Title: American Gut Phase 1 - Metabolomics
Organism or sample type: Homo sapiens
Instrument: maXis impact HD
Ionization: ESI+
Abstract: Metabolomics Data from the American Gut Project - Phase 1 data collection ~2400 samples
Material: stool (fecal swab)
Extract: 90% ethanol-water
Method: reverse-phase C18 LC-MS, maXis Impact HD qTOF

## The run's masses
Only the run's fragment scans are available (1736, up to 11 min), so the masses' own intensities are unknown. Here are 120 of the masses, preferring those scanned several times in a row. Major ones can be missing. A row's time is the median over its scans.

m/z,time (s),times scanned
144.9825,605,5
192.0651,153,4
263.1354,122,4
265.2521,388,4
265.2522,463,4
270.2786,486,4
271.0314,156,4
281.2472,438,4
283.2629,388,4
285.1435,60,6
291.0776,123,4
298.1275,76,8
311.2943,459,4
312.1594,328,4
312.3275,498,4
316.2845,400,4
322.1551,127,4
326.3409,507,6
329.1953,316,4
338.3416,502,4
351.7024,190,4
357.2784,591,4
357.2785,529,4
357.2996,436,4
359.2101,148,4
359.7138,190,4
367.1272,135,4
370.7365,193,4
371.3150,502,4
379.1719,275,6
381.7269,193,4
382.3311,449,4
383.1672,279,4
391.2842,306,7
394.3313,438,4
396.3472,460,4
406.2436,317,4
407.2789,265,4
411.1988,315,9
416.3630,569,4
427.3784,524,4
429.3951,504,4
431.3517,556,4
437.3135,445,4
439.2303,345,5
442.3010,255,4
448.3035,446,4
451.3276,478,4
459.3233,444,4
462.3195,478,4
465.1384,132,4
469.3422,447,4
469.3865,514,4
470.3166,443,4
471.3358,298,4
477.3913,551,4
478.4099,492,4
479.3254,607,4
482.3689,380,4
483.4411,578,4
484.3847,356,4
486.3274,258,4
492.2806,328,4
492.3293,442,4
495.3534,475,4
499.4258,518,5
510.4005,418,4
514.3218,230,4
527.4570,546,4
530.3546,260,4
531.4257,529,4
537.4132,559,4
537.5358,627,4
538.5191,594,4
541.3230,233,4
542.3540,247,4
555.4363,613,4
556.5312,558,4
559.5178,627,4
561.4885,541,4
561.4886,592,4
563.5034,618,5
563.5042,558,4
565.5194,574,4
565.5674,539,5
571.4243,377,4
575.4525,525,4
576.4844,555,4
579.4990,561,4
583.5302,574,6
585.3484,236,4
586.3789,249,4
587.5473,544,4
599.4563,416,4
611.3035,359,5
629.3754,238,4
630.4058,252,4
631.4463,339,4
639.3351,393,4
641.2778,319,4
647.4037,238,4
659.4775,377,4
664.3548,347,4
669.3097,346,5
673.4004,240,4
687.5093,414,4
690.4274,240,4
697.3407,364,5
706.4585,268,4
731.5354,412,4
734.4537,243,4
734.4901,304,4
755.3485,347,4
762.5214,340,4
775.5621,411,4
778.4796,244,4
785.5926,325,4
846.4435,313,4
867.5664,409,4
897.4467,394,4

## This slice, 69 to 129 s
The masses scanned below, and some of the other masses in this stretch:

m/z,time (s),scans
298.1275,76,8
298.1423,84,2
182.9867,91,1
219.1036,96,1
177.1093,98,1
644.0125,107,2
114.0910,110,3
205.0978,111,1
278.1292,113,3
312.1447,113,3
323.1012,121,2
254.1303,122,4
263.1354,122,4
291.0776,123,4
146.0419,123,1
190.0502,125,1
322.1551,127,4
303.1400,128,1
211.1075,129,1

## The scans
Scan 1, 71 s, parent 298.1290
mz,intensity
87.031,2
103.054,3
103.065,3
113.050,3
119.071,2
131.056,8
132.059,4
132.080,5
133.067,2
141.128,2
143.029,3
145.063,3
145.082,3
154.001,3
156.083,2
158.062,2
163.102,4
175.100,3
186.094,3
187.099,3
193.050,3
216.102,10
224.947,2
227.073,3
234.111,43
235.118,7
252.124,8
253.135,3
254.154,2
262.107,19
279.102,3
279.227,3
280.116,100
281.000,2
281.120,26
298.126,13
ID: Ion formula probably C14H20NO6+.

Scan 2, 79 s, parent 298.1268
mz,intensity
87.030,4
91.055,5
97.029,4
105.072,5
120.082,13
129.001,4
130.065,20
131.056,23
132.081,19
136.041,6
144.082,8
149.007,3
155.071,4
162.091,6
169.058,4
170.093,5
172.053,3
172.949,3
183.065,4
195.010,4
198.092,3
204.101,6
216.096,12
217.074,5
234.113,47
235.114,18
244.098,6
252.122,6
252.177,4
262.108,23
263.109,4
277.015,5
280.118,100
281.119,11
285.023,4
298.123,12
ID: Ion formula probably C14H20NO6+. This scan alone may not settle the call.
Structure candidates for C14H19NO6 [M+H]+, most likely first: 13% O=C(O)C(Cc1ccccc1)NCC(=O)C(O)C(O)CO; 3% O=C(O)C(Cc1ccccc1)NCC1(O)OCC(O)C1O; 84% not listed
Peaks: 91.055 C7H7+; 130.065 C9H8N+; 132.081 C9H10N+; 162.091 C10H12NO+; 183.065 C9H11O4+; 204.101 C12H14NO2+; 252.122 C13H18NO4+; 262.108 C14H16NO4+; 280.118 C14H18NO5+

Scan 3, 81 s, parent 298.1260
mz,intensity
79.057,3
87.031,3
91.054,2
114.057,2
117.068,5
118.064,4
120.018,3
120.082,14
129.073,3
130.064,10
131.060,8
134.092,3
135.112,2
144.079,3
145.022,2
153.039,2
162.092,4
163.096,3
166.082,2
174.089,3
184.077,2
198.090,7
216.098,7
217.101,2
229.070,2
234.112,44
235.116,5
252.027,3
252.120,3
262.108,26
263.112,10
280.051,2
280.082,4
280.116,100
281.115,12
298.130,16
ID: Ion formula probably C12H21NNaO6+. Another ion of the same compound would help confirm this.

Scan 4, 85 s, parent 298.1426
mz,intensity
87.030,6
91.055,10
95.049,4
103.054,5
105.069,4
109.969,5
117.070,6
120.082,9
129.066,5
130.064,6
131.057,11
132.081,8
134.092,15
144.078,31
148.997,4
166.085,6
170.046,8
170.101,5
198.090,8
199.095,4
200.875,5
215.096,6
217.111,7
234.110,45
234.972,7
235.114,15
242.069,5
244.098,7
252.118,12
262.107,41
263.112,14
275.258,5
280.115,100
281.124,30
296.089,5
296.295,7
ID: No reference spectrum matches. No formula scored well. Small ions: 132.081 C9H10N+, 130.064 C9H8N+, 117.070 C9H9+.

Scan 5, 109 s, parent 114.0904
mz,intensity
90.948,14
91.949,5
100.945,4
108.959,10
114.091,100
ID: Likely inorganic or metal-containing ion.

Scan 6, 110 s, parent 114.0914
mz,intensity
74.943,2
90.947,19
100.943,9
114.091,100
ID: Composition C6H12NO+; not identified further.

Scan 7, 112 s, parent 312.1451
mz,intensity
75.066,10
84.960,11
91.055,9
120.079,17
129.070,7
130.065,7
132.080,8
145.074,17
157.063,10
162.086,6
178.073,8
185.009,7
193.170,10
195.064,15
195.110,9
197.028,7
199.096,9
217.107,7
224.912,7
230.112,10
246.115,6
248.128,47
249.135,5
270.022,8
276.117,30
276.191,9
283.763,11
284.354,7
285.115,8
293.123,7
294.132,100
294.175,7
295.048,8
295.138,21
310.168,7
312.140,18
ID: Ion C15H22NO6+, likely [M+H]+ of C15H21NO6; structure open. This scan alone may not settle the call.
Structure candidates for C15H21NO6 [M+H]+, most likely first: 10% CC1OC(O)(CNC(Cc2ccccc2)C(=O)O)C(O)C1O (in silico); 90% not listed
Peaks: 91.055 C7H7+; 129.070 C10H9+; 130.065 C9H8N+; 132.080 C9H10N+; 195.064 C10H11O4+; 199.096 C10H15O4+; 217.107 C10H17O5+; 248.128 C14H18NO3+; 294.132 C15H20NO5+; 312.140 precursor

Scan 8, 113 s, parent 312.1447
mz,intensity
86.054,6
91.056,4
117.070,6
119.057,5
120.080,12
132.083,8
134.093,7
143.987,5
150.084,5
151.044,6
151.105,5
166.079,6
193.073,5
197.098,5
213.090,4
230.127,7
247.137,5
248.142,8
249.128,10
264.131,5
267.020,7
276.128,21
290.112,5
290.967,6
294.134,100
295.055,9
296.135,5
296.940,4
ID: Ion C15H22NO6+, likely [M+H]+ of C15H21NO6; structure open. This scan alone may not settle the call.
Structure candidates for C15H21NO6 [M+H]+, most likely first: 10% CC1OC(O)(CNC(Cc2ccccc2)C(=O)O)C(O)C1O (in silico); 90% not listed
Peaks: 117.070 C9H9+; 120.080 C8H10N+; 213.090 C14H13O2+; 294.134 C15H20NO5+

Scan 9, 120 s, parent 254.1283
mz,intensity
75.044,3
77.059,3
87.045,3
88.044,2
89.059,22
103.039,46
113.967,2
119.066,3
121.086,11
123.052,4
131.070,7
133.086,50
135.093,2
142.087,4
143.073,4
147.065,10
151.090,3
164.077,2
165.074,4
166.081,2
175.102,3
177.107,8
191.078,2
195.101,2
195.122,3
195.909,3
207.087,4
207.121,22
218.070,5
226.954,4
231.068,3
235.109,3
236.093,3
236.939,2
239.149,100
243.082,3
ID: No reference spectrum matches. No formula scored well. Small ions: 121.086 C5H13O3+.

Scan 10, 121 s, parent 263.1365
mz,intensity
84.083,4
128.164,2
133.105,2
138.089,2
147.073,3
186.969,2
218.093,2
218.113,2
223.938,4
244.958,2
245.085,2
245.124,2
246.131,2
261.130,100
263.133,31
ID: Ion formula probably C12H20N2NaO3+. Another ion of the same compound would help confirm this.

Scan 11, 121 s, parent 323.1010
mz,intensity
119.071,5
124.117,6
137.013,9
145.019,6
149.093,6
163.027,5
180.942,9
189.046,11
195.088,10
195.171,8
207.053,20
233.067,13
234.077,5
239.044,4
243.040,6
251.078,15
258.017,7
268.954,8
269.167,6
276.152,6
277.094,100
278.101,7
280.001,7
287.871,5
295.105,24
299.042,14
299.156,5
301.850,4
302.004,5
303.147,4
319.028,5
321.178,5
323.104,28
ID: Ion formula probably C18H15N2O4+. This scan alone may not settle the call.

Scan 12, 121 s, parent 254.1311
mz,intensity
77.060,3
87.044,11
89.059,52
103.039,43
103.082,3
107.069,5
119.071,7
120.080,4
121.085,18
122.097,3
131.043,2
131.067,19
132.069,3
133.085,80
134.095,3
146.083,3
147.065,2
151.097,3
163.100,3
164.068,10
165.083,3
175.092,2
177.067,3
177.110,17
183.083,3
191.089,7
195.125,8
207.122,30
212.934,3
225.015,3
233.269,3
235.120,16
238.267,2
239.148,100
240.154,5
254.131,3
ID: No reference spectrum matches. No formula scored well.

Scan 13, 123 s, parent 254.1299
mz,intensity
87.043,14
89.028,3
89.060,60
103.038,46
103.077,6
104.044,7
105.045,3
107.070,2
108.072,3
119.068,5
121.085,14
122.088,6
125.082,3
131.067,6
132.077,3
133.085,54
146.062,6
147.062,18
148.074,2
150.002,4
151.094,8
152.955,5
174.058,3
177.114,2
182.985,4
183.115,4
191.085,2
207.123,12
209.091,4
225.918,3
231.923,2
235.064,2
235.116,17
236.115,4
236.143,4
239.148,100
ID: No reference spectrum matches. No formula scored well.

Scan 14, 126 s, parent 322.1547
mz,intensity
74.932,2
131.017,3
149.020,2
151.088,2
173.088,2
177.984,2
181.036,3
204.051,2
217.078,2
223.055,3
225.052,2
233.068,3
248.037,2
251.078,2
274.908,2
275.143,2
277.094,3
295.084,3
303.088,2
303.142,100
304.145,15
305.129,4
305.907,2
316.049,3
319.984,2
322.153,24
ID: Ion formula probably C19H20N3O2+. This scan alone may not settle the call.

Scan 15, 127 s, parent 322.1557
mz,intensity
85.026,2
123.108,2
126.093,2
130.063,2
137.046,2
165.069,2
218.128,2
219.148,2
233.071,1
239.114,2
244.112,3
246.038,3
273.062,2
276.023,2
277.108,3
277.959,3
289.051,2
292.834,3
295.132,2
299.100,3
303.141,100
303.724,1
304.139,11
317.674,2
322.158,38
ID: Ion formula probably C19H20N3O2+. This scan alone may not settle the call.

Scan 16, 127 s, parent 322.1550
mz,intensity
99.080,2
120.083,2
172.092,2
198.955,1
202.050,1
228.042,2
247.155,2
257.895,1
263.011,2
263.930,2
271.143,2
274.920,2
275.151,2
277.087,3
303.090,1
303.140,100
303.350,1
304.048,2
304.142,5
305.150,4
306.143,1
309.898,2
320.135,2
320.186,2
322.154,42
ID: Ion formula probably C19H20N3O2+. This scan alone may not settle the call.

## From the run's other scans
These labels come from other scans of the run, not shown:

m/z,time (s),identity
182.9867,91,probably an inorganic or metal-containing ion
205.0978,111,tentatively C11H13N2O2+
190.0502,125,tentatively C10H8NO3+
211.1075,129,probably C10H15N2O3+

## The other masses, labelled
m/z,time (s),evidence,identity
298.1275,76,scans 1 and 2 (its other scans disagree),tentatively C14H20NO6+
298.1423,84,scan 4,unassigned
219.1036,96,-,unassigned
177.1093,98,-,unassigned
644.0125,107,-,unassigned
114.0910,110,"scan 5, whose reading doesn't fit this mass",unassigned
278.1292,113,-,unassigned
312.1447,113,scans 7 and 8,probably C15H21NO6 [M+H]+
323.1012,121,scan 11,tentatively C18H15N2O4+
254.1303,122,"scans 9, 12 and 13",unassigned
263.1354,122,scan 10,tentatively C12H20N2NaO3+
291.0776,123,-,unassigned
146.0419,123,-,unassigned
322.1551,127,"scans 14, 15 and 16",tentatively C19H20N3O2+
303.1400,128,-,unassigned